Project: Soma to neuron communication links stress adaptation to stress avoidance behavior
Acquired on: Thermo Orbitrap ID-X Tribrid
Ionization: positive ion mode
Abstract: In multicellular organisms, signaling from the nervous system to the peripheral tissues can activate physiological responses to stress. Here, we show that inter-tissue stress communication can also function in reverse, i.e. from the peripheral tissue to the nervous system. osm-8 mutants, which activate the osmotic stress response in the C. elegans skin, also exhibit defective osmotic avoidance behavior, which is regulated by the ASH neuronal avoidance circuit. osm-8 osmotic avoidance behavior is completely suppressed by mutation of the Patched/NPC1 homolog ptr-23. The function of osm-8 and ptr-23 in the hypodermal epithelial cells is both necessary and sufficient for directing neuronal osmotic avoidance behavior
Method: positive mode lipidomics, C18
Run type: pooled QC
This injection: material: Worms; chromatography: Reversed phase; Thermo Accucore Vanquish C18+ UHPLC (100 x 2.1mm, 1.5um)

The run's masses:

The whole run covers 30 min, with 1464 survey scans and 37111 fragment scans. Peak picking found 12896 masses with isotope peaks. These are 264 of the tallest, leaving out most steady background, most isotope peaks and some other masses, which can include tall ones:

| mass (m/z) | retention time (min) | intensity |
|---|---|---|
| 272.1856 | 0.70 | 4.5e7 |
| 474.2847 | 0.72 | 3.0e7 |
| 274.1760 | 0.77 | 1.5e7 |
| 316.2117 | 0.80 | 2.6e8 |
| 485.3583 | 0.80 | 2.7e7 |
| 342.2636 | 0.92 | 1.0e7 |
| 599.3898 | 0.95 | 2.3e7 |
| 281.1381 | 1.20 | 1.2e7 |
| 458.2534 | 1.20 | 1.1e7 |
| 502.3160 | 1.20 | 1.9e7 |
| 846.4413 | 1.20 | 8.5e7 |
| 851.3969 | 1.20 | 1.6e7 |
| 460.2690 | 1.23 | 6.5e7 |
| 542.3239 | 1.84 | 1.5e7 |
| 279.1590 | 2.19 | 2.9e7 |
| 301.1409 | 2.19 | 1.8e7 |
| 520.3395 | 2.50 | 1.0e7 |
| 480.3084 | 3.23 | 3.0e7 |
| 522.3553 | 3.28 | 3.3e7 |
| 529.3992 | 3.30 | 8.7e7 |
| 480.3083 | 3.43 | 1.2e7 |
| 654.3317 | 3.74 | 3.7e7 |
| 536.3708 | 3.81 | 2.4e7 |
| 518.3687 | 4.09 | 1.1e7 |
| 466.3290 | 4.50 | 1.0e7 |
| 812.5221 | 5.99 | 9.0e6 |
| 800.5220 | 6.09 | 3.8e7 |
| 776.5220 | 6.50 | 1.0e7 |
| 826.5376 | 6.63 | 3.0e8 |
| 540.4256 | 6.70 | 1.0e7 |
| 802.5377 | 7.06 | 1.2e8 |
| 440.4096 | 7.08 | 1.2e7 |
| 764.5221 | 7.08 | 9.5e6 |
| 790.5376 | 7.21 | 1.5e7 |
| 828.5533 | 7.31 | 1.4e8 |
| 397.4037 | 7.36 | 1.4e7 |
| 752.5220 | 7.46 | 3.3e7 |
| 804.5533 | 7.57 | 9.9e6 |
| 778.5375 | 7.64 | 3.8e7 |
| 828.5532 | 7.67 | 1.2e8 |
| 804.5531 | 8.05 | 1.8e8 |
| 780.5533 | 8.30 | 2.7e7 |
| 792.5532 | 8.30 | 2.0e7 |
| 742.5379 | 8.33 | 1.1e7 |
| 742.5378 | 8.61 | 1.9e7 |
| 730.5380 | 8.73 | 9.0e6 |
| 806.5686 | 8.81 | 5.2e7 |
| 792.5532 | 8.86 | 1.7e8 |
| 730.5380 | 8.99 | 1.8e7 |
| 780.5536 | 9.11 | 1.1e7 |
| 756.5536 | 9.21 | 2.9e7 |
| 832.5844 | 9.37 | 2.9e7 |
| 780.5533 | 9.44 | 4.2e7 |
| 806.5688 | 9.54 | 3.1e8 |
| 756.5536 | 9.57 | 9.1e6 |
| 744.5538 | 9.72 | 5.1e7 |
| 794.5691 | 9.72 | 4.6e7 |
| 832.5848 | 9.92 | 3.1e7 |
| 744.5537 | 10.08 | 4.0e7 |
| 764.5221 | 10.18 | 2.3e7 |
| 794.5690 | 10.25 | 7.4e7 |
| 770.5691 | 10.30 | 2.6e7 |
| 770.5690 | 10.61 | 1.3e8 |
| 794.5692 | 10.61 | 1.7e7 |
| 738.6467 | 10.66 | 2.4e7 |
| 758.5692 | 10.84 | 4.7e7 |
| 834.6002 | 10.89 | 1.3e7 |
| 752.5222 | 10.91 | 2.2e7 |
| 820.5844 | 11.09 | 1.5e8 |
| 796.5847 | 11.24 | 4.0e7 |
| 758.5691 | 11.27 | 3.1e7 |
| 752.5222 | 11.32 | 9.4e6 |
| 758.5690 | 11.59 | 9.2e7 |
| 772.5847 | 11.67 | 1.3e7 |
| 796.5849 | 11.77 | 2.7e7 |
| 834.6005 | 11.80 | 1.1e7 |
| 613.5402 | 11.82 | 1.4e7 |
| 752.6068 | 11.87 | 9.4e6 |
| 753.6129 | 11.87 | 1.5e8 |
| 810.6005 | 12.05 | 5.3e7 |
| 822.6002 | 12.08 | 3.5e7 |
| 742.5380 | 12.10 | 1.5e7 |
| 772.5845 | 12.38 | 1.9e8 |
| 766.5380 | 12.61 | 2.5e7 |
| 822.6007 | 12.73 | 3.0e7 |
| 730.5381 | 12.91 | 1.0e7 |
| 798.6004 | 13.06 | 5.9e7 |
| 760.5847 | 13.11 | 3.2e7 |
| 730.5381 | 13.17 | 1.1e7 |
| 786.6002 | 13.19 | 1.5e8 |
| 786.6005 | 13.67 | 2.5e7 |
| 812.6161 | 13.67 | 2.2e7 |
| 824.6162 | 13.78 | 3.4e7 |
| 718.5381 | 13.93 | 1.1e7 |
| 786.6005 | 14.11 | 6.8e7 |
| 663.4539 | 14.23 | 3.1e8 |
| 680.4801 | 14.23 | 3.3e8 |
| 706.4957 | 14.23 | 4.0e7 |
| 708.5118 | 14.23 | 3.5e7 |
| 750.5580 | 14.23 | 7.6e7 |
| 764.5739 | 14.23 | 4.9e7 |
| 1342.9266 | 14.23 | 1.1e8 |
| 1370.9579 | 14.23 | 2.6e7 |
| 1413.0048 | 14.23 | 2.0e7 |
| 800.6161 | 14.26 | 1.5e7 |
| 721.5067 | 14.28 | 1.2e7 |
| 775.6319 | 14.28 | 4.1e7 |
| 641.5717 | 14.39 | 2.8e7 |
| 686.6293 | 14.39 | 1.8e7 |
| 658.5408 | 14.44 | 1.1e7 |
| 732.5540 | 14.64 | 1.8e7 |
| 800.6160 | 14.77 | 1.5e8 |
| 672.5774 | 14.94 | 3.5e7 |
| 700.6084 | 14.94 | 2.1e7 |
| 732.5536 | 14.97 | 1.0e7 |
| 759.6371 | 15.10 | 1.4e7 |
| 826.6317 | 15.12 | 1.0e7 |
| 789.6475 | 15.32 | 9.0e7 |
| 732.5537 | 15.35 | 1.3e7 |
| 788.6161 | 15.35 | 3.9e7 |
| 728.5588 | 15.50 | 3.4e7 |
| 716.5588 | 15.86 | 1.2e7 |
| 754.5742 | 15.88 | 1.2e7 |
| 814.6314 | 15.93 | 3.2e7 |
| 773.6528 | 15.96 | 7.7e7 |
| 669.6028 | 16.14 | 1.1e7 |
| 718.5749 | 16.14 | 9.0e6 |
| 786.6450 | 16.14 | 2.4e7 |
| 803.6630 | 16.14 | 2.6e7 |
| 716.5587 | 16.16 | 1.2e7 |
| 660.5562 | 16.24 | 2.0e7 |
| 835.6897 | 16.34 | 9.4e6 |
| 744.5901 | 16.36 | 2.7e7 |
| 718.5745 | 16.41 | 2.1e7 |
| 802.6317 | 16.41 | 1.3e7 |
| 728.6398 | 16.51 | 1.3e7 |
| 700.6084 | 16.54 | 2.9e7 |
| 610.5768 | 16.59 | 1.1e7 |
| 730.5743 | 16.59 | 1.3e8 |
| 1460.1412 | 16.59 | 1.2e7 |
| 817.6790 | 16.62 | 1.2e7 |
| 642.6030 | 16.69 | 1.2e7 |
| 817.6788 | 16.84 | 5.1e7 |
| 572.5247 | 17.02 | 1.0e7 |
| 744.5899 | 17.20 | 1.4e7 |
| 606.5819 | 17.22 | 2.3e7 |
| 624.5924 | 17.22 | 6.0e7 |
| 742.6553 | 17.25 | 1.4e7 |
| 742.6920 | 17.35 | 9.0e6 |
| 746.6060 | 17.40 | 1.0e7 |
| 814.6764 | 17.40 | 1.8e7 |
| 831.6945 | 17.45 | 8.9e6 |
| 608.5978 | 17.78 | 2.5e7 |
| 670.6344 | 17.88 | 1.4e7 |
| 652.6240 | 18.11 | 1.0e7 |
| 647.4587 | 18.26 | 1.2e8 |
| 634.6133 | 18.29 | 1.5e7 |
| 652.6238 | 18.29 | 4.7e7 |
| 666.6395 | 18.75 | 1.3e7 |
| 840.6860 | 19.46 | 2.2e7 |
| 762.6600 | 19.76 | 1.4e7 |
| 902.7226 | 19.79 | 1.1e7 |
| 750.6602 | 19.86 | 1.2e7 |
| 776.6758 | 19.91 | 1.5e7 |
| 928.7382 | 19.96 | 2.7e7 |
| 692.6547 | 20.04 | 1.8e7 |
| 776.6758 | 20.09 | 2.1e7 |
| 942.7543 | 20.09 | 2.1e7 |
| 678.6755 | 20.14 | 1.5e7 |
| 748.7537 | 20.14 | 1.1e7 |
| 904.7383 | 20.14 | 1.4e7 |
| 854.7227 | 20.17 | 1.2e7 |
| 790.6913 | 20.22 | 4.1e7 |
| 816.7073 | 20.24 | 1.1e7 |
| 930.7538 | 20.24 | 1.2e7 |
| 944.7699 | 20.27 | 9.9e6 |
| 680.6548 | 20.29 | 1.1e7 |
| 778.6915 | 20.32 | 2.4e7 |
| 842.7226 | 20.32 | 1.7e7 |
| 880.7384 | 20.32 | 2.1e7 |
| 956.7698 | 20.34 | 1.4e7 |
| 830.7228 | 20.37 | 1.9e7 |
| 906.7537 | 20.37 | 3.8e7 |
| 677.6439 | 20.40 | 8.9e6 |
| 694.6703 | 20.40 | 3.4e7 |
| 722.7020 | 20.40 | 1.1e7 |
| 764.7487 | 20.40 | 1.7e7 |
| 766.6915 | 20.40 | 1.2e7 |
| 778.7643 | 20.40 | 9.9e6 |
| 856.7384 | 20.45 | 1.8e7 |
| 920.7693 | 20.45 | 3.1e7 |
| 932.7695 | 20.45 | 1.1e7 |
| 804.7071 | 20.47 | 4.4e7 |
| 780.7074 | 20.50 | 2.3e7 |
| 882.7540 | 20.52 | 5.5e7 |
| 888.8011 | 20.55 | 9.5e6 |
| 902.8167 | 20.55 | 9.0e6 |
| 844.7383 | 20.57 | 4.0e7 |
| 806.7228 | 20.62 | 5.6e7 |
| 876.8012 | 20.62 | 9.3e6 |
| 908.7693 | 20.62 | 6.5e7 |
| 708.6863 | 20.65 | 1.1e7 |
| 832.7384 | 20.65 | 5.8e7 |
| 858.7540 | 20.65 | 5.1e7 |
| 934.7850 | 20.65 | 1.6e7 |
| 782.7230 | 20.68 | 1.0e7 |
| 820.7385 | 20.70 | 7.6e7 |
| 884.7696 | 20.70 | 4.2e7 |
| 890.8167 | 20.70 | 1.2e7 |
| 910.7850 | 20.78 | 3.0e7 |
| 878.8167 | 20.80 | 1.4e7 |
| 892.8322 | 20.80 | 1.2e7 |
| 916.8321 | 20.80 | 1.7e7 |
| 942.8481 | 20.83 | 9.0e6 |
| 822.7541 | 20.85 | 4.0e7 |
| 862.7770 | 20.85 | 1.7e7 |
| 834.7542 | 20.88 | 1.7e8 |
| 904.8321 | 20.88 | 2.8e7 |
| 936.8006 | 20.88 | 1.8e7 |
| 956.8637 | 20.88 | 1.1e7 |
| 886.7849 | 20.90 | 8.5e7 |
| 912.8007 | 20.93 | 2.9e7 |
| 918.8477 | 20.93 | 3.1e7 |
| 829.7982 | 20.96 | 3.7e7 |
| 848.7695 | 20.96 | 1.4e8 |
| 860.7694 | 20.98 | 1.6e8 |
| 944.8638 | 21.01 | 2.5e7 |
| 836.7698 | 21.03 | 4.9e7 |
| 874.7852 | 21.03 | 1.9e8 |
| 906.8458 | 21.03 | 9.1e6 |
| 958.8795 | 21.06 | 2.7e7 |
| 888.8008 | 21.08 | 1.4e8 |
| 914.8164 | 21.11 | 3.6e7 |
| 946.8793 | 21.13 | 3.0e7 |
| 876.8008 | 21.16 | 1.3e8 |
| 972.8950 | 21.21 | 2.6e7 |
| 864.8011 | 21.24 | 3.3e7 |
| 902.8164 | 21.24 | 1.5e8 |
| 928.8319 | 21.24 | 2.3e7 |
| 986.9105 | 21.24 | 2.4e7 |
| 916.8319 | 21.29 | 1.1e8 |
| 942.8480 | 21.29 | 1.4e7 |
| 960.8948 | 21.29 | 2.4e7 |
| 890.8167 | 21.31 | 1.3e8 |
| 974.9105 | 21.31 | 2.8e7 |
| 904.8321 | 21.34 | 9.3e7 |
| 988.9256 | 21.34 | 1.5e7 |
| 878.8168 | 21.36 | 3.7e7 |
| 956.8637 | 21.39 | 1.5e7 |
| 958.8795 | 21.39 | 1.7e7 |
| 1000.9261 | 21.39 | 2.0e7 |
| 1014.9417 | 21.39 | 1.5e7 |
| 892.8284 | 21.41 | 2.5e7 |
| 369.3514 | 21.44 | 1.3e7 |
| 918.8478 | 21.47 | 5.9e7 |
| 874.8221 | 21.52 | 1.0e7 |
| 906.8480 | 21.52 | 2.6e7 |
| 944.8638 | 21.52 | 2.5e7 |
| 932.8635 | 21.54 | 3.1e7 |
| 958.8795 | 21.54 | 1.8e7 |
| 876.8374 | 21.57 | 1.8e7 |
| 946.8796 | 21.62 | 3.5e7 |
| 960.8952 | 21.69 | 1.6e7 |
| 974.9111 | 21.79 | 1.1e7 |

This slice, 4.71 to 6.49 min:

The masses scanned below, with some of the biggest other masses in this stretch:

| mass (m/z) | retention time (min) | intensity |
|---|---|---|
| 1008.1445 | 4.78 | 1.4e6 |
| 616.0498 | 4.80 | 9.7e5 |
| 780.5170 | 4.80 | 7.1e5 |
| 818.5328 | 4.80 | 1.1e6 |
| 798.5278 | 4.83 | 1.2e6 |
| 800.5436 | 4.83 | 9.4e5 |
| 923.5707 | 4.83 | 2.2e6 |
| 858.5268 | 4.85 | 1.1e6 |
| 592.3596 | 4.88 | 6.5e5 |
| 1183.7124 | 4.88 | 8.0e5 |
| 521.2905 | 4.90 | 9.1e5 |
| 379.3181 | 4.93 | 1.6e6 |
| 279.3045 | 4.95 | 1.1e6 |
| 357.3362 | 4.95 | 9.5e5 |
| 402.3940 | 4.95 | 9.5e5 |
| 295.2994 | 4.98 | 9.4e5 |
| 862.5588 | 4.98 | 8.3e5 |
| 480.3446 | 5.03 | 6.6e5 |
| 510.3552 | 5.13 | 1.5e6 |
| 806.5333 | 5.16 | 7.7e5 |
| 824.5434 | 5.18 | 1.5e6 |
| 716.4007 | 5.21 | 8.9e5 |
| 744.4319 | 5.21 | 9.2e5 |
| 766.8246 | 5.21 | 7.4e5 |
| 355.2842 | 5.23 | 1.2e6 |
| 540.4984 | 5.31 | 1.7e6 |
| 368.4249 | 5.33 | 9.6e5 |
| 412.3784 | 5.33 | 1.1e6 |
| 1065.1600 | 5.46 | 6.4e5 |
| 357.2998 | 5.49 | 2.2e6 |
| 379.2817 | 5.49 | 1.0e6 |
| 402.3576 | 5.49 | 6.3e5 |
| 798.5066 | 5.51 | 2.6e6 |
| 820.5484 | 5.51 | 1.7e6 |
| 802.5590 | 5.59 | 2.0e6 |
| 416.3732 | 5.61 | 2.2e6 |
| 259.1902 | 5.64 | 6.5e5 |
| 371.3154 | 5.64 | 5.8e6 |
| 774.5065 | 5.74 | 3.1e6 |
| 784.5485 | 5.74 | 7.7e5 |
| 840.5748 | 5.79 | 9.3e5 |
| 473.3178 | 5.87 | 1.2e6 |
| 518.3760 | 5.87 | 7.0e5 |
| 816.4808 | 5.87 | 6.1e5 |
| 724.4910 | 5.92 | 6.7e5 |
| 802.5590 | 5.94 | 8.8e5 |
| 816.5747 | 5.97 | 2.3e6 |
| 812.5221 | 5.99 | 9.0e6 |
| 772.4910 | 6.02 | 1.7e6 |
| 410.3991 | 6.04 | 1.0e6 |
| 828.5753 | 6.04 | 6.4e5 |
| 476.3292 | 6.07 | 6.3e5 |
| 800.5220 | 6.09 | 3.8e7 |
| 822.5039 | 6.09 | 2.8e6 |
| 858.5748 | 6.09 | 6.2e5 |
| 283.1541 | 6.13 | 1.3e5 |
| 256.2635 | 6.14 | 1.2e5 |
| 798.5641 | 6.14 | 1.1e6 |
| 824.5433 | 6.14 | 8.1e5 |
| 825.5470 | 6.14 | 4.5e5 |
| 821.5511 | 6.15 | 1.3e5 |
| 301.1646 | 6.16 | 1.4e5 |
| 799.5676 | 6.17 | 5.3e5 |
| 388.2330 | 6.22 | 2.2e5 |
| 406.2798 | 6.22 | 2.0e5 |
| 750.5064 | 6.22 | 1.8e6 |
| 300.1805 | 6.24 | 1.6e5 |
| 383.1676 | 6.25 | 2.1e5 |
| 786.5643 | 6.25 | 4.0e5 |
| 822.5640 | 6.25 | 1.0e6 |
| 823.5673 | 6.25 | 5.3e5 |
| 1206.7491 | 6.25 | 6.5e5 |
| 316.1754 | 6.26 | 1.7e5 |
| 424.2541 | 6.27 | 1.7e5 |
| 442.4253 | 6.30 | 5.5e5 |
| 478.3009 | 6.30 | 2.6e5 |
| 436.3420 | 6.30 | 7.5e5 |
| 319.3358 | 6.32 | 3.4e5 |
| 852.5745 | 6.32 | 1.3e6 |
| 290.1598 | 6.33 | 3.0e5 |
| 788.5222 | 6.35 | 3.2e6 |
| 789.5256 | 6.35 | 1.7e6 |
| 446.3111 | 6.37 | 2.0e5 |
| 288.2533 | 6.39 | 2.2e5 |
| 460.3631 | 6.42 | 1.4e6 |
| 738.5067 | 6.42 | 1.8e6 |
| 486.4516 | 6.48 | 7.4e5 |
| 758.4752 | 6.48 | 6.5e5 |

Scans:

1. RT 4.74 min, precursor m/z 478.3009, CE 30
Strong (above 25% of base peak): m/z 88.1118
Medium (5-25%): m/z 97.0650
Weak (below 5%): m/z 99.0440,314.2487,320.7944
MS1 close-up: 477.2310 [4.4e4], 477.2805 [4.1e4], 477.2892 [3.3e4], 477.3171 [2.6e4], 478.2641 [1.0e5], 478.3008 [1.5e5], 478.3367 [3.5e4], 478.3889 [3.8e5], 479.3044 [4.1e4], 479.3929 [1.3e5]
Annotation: Ranked ion formulas (unconfirmed): C23H44NO9+ 0.80. Assuming C23H44NO9+: peaks explained: 99.0440 C5H7O2+, 97.0650 C6H9O+. The spectrum may be mixed.

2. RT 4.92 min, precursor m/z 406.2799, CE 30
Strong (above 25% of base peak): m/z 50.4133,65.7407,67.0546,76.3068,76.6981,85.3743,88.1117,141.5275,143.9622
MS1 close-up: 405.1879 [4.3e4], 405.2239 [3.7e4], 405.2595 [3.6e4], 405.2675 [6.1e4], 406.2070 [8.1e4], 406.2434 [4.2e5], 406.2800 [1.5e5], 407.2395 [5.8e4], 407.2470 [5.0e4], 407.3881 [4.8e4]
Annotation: Tentative composition C20H40NO7+. This scan alone may not settle the call. Much of the strong signal is not assigned to this ion. The spectrum may be mixed.

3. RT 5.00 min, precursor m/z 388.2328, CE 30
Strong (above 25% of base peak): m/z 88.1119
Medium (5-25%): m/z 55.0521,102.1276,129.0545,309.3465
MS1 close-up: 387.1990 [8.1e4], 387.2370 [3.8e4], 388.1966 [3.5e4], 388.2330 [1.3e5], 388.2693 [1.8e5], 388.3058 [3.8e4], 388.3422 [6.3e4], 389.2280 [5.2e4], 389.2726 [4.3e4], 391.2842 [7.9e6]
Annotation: Tentative composition C19H34NO7+. This scan alone may not settle the call. Estimated probability 0.83. The spectrum may be mixed.

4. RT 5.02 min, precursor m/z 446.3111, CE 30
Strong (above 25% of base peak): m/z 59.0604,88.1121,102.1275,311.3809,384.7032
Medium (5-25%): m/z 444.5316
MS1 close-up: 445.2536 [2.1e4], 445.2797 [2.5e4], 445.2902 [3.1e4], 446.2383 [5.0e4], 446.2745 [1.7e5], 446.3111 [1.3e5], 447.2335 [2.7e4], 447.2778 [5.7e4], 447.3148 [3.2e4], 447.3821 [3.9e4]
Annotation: Low-mass fragments fit 102.1275 C6H16N+, 88.1121 C5H14N+, 59.0604 C2H7N2+. The spectrum may be mixed.

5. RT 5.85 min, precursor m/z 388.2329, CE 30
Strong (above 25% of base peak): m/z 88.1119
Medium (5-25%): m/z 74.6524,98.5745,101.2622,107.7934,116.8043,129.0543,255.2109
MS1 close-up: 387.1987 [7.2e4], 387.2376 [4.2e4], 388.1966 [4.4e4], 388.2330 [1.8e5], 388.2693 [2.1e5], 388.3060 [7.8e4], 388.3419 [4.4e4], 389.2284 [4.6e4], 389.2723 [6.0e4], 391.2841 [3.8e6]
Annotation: Tentative composition C19H34NO7+. This scan alone may not settle the call. Estimated probability 0.85. The spectrum may be mixed.

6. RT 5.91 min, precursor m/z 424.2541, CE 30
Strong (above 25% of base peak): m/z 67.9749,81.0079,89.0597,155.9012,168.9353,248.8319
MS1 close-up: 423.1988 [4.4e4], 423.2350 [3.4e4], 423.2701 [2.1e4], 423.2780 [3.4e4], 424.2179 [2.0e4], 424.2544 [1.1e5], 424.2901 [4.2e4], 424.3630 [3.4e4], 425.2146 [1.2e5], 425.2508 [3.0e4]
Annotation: Tentative composition C19H38NO9+. This ion alone may not settle the call. Much of the strong signal is not assigned to this ion.

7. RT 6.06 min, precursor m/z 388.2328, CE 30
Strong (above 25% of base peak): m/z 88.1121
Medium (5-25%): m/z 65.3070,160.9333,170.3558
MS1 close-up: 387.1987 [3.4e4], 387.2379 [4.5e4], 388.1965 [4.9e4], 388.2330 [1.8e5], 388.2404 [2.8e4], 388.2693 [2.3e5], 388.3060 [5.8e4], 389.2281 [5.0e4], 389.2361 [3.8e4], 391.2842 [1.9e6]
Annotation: Tentative composition C19H34NO7+. This ion alone may not settle the call. Estimated probability 0.73. The spectrum may be mixed.

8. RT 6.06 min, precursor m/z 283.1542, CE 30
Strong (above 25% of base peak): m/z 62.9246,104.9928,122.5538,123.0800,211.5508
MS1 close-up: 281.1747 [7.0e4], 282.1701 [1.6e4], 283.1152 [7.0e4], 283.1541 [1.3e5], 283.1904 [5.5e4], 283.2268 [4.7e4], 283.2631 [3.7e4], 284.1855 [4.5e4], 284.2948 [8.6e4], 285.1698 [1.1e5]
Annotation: Tentative composition C15H23O5+. This ion alone may not settle the call. Much of the strong signal is not assigned to this ion. The spectrum may be mixed.

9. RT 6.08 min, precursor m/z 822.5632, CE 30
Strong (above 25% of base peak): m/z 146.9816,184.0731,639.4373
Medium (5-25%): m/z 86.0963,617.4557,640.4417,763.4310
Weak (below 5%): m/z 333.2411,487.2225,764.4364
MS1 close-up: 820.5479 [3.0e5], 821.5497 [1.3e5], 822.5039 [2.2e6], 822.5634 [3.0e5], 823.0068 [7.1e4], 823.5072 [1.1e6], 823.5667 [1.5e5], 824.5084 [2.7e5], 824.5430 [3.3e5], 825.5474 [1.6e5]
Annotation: Tentative composition C44H82NNaO9P+. This ion alone may not settle the call. Estimated probability 0.69. The spectrum may be mixed.

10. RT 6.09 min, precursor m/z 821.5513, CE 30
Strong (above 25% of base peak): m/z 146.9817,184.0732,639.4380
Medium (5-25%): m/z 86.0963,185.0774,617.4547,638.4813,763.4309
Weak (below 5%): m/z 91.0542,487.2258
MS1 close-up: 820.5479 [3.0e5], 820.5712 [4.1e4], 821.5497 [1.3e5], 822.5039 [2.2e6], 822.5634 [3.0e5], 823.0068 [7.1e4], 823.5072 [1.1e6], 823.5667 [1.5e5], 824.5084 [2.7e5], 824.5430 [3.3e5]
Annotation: A weak lead: PC 38:7;O, C46H78NO9P, [M+H]+. What was isolated is the M+1 isotope of that ion. Estimated probability 0.61.

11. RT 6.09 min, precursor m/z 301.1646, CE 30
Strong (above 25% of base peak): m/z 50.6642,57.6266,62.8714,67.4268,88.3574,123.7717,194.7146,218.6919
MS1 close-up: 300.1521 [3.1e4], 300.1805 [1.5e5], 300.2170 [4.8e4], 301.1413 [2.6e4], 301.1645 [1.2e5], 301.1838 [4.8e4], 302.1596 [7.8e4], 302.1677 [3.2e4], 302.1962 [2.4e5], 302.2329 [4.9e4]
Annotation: Tentative composition C15H25O6+. This ion alone may not settle the call. Much of the strong signal is not assigned to this ion.

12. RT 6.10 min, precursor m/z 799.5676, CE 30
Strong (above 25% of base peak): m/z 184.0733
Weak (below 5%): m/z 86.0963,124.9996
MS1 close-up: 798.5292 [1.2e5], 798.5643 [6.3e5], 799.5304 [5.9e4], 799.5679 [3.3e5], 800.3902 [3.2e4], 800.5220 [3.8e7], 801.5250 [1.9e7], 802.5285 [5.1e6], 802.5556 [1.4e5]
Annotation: Likely the lipid PC 36:4;O (C44H80NO9P, [M+H]+). What was isolated is the M+1 isotope of that ion. Estimated probability 0.87.

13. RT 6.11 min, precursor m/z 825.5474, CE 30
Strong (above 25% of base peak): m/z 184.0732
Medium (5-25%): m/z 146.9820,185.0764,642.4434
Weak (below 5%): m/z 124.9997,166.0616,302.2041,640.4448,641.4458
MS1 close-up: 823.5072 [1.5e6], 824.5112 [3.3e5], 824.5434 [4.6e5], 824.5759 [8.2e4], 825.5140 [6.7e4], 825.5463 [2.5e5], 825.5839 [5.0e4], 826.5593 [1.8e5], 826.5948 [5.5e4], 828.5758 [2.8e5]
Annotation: Composition C45H79NO10P+; not identified further. What was isolated is the M+1 isotope of that ion. Estimated probability 0.98.

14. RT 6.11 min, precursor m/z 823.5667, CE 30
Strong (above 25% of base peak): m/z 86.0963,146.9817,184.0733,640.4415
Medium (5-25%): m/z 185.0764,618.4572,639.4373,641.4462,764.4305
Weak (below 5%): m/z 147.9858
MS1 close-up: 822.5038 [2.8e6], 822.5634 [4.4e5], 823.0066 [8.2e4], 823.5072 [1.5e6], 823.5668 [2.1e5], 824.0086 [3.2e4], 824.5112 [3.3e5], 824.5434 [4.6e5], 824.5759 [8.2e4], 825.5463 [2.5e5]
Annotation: Tentative composition C46H81NO9P+. What was isolated is the M+1 isotope of that ion. The spectrum may be mixed.

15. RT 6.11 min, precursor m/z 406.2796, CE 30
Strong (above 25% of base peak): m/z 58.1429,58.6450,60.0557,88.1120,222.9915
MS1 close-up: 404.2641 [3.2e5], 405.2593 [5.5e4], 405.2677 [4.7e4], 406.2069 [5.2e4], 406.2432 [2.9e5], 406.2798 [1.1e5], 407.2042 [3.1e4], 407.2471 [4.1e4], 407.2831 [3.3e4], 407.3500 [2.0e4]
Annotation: Tentative composition C20H40NO7+. This scan alone may not settle the call. Much of the strong signal is not assigned to this ion. The spectrum may be mixed.

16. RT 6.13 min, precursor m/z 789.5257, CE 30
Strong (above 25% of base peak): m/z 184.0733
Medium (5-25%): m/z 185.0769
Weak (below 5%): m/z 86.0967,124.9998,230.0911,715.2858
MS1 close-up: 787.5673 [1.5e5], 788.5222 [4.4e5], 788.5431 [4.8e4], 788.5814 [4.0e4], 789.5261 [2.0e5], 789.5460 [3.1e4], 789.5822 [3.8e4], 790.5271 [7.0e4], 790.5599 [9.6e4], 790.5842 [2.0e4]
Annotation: Tentative composition C45H75NO8P+.

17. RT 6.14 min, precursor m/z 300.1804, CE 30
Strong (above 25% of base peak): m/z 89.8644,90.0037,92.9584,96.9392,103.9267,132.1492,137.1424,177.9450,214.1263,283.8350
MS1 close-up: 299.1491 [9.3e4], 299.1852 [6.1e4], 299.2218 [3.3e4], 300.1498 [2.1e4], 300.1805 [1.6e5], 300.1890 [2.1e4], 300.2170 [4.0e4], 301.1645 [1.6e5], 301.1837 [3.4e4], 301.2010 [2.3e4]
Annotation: Tentative composition C15H26NO5+. This scan alone may not settle the call. Much of the strong signal is not assigned to this ion.

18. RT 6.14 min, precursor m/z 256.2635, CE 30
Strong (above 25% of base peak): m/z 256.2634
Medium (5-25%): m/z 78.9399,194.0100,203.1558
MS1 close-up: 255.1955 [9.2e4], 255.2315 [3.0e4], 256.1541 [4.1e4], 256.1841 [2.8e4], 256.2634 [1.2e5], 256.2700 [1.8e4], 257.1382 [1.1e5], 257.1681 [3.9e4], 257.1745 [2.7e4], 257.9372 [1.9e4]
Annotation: Tentative composition C16H34NO+. Possibly formed in the source. The spectrum may be mixed.

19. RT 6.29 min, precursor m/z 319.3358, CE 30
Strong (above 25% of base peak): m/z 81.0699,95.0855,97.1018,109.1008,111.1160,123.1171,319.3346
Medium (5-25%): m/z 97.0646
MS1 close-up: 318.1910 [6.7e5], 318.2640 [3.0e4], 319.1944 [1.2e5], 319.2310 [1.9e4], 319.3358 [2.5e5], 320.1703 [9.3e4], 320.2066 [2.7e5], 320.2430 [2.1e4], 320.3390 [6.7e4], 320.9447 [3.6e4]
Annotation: Assigned ions: 109.1008 C8H13+, 95.0855 C7H11+, 81.0699 C6H9+. Composition C23H43+; not identified further. Estimated probability 0.99.

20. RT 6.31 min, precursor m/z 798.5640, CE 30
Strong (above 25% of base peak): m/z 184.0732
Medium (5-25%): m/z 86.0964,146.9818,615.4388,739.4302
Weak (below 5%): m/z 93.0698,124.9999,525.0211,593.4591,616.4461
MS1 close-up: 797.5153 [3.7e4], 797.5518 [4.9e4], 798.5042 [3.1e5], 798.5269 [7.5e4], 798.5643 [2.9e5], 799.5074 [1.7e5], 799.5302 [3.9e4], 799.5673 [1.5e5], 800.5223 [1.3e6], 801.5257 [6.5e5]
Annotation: Fragment formulas: 615.4388 C34H64O7P+, 184.0732 C5H15NO4P+, 86.0964 C5H12N+. [M+H]+ of PC 36:4;O, C44H80NO9P. Estimated probability 0.93.

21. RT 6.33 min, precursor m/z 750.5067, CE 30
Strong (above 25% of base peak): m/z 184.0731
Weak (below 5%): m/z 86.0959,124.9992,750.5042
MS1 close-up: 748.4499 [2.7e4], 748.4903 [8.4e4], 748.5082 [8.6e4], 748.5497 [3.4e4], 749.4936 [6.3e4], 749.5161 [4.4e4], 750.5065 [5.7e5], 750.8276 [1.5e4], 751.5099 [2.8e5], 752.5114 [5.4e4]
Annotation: Likely formula C42H72NO8P ([M+H]+, ion C42H73NO8P+). Estimated probability 0.94. Likely class: Glycerophospholipids.

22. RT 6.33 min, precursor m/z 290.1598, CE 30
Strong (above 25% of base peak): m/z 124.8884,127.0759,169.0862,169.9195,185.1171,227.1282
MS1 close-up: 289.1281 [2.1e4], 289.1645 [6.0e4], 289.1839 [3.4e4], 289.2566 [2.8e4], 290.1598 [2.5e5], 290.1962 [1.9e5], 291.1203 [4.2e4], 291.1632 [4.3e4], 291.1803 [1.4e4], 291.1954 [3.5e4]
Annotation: Likely formula C13H20O6 ([M+NH4]+, ion C13H24NO6+). Estimated probability 0.91.

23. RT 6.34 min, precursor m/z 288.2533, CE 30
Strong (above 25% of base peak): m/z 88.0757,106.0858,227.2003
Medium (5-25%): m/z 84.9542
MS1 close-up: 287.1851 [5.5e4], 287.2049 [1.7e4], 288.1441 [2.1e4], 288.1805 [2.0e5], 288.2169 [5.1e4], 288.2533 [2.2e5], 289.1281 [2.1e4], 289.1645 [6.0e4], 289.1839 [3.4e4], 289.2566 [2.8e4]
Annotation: Assigned ions: 106.0858 C4H12NO2+, 88.0757 C4H10NO+. [M+H]+ of C16H33NO3: Lauryl diethanolamide, CCCCCCCCCCCC(=O)N(CCO)CCO, or an isomer much like it. Estimated probability 0.99. Likely class: Fatty Acyls.
Candidates for C16H33NO3 [M+H]+, with the chance of each:
  Lauryl diethanolamide, CCCCCCCCCCCC(=O)N(CCO)CCO (16%)
  none of these (84%)

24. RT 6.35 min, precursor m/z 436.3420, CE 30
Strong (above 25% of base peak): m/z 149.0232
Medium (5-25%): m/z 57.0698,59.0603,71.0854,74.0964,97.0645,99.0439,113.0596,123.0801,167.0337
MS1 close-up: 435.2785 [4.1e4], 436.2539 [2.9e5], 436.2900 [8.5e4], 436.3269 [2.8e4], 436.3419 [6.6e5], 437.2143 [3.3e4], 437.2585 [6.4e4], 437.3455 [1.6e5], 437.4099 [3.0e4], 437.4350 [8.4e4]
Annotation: Assigned product ions: 167.0337 C8H7O4+, 149.0232 C8H5O3+, 71.0854 C5H11+. Likely formula C26H42O4 ([M+NH4]+, ion C26H46NO4+). Estimated probability 0.94.

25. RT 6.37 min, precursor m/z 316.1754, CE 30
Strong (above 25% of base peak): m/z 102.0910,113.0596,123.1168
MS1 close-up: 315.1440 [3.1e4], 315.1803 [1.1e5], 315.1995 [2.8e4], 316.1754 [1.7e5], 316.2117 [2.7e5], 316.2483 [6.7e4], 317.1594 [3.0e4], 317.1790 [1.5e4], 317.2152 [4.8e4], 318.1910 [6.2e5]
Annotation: Composition C15H26NO6+; not identified further. Estimated probability 0.90.

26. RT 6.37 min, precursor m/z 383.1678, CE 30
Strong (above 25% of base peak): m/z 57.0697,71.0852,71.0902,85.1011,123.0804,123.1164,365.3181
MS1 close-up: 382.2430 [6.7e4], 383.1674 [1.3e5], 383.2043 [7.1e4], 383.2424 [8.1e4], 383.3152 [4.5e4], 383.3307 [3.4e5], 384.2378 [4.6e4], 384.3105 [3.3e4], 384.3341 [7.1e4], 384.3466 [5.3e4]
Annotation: Composition C17H28NaO8+; not identified further. This ion alone may not settle the call. Estimated probability 0.92.

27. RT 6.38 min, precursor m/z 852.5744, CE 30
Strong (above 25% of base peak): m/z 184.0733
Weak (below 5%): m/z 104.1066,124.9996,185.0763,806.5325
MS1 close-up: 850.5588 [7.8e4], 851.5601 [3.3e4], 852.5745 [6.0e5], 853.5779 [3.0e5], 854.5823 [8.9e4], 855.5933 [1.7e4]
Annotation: Composition C47H83NO10P+; not identified further. Estimated probability 0.98.

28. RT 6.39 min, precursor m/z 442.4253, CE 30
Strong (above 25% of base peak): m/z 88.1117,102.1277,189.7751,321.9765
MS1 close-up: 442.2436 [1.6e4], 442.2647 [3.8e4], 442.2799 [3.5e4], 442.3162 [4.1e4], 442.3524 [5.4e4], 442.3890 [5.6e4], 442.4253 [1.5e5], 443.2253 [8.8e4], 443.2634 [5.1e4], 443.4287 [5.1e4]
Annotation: Fragment formulas: 102.1277 C6H16N+, 88.1117 C5H14N+. Composition C27H56NO3+; not identified further. Estimated probability 0.94.

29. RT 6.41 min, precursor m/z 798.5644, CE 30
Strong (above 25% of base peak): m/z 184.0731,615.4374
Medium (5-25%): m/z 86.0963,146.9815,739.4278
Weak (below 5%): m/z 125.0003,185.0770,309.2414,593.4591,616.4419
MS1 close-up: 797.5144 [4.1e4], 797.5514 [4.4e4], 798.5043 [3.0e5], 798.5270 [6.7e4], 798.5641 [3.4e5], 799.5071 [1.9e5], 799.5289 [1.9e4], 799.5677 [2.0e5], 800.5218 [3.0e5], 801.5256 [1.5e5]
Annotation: Fragment formulas: 615.4374 C34H64O7P+, 184.0731 C5H15NO4P+, 86.0963 C5H12N+. [M+H]+ of PC 36:4;O, C44H80NO9P. Estimated probability 0.92.

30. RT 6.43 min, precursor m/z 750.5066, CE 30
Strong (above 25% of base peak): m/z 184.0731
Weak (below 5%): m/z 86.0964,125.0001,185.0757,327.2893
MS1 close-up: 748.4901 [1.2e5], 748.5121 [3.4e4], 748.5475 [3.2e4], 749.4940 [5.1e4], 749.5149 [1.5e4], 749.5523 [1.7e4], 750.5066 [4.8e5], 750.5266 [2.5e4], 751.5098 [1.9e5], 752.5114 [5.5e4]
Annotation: PC 34:6, C42H72NO8P, [M+H]+; phosphatidylcholine by its class-specific fragments.

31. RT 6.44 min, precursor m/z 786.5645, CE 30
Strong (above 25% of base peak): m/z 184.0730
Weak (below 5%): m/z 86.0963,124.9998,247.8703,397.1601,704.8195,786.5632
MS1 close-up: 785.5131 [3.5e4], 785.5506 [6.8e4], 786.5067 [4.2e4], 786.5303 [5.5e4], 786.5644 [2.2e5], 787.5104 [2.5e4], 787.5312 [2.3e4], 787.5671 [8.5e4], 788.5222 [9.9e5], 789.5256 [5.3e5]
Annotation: Tentative composition C43H81NO9P+.

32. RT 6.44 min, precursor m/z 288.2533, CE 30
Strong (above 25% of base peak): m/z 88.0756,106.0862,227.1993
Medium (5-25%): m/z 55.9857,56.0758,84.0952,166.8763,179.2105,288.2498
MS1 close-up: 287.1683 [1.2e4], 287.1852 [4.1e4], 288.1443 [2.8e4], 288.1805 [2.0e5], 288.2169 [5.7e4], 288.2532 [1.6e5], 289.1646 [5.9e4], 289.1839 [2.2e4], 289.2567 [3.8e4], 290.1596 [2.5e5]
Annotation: Assigned product ions: 106.0862 C4H12NO2+, 88.0756 C4H10NO+. [M+H]+ of C16H33NO3: Lauryl diethanolamide, CCCCCCCCCCCC(=O)N(CCO)CCO, or an isomer much like it. Estimated probability 0.96. Likely class: Fatty Acyls.
Candidates for C16H33NO3 [M+H]+, with the chance of each:
  Lauryl diethanolamide, CCCCCCCCCCCC(=O)N(CCO)CCO (15%)
  none of these (85%)

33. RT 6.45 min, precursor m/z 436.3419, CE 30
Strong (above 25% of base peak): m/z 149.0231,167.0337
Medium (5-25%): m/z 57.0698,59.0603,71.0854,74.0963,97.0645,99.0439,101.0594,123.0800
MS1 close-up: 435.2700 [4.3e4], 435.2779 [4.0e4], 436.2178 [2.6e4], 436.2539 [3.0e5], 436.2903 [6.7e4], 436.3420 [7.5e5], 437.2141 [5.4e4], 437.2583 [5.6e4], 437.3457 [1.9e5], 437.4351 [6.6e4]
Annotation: Assigned product ions: 167.0337 C8H7O4+, 149.0231 C8H5O3+. Likely formula C26H42O4 ([M+NH4]+, ion C26H46NO4+). Estimated probability 0.94. Likely class: Benzene and substituted derivatives.

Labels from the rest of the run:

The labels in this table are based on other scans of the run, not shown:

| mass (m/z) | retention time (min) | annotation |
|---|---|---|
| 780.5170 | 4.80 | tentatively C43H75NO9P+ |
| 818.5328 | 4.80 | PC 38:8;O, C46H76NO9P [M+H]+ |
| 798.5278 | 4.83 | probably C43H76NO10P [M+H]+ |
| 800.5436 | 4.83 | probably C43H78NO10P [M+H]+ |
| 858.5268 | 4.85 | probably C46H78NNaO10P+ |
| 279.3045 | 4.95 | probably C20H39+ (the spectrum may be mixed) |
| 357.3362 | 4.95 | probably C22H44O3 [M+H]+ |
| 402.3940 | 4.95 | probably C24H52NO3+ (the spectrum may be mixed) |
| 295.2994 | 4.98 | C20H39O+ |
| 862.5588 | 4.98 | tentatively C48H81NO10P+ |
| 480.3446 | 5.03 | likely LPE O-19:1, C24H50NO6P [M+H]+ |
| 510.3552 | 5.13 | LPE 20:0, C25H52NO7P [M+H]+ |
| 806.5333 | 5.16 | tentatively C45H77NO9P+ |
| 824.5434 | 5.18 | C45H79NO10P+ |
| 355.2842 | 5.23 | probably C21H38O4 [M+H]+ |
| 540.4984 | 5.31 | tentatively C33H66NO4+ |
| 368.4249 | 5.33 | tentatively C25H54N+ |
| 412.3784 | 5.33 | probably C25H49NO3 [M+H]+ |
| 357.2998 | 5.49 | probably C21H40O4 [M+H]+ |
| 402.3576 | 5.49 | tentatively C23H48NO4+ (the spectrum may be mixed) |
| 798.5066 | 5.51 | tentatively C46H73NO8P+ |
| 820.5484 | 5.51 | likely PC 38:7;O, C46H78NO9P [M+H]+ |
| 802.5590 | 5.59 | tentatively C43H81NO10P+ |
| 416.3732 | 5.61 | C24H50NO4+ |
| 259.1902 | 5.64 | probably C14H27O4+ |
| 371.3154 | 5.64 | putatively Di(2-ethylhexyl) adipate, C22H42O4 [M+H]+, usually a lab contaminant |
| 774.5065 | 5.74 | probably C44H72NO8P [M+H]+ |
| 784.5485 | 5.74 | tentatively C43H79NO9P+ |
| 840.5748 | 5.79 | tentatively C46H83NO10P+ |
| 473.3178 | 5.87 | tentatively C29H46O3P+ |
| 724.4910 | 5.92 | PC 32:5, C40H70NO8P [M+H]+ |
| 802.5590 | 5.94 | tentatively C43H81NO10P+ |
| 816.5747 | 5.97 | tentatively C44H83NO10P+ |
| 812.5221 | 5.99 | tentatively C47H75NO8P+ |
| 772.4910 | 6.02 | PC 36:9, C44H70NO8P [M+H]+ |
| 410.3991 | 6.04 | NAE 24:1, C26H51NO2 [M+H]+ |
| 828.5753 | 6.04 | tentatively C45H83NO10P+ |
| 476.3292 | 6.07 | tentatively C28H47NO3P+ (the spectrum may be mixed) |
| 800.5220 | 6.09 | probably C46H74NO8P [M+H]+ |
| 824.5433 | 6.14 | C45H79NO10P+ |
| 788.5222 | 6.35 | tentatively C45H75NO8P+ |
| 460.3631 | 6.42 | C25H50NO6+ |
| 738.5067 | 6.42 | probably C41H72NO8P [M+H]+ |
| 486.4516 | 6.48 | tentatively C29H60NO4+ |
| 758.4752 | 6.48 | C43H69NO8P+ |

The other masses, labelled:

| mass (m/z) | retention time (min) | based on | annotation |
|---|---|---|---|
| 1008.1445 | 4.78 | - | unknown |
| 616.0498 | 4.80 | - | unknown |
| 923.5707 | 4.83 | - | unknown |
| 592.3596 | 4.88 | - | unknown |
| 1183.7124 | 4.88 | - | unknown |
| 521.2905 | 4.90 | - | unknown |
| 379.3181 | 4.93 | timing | probably [M+Na]+ of the molecule that gives 357.3362 (C22H44O3) |
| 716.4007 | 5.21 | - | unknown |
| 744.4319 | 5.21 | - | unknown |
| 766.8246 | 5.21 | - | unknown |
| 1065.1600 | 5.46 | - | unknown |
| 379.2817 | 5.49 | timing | probably [M+Na]+ of the molecule that gives 357.2998 (C21H40O4) |
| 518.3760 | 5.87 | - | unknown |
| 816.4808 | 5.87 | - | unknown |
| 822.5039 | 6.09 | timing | probably [M+Na]+ of the molecule that gives 800.5220 (C46H74NO8P) |
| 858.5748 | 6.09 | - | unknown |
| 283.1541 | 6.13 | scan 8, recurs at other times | tentatively C15H23O5+ (the spectrum may be mixed) (perhaps background, or a peak's tail) |
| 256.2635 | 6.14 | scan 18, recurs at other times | tentatively C16H34NO+ (the spectrum may be mixed) (perhaps background, or a peak's tail) |
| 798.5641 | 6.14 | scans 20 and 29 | PC 36:4;O, C44H80NO9P [M+H]+ |
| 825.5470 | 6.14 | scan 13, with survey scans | probably an isotope peak of 824.5433 |
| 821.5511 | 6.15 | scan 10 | perhaps an isotope peak of C46H79NO9P+ |
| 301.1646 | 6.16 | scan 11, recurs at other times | tentatively C15H25O6+ (the spectrum may be mixed) (perhaps background, or a peak's tail) |
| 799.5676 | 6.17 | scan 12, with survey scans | probably an isotope peak of 798.5641 |
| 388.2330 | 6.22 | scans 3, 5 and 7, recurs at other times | tentatively C19H34NO7+ (the spectrum may be mixed) (perhaps background, or a peak's tail) |
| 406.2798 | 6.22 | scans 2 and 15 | tentatively C20H40NO7+ (the spectrum may be mixed) |
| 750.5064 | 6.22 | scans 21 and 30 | PC 34:6, C42H72NO8P [M+H]+ |
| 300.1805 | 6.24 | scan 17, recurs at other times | tentatively C15H26NO5+ (the spectrum may be mixed) (perhaps background, or a peak's tail) |
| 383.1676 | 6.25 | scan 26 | probably C17H28NaO8+ |
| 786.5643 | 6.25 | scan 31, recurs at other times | tentatively C43H81NO9P+ (perhaps background, or a peak's tail) |
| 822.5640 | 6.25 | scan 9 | tentatively C44H82NNaO9P+ (the spectrum may be mixed) |
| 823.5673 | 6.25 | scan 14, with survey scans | probably an isotope peak of 822.5640 |
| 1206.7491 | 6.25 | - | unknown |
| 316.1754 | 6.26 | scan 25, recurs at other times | C15H26NO6+ (perhaps background, or a peak's tail) |
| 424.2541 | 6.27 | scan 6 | tentatively C19H38NO9+ (the spectrum may be mixed) |
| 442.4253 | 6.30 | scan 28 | C27H56NO3+ |
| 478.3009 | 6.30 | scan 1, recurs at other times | unknown (perhaps background, or a peak's tail) |
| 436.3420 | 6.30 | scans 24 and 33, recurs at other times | probably C26H42O4 [M+NH4]+ (perhaps background, or a peak's tail) |
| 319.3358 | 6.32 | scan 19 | C23H43+ |
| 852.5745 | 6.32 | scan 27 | C47H83NO10P+ |
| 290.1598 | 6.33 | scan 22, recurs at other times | probably C13H20O6 [M+NH4]+ (perhaps background, or a peak's tail) |
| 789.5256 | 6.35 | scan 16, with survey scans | probably an isotope peak of 788.5222 |
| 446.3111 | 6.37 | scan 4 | unknown |
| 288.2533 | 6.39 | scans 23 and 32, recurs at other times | Lauryl diethanolamide or an isomer, C16H33NO3 [M+H]+, usually a lab contaminant (perhaps background, or a peak's tail) |

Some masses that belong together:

- At 4.95 min, 2 masses probably come from one molecule, C22H44O3: 357.3362 [M+H]+ and 379.3181 [M+Na]+.
- At 5.49 min, 2 masses probably come from one molecule, C21H40O4: 357.2998 [M+H]+ and 379.2817 [M+Na]+.
- At 6.09 min, 2 masses probably come from one molecule, C46H74NO8P: 800.5220 [M+H]+ and 822.5039 [M+Na]+.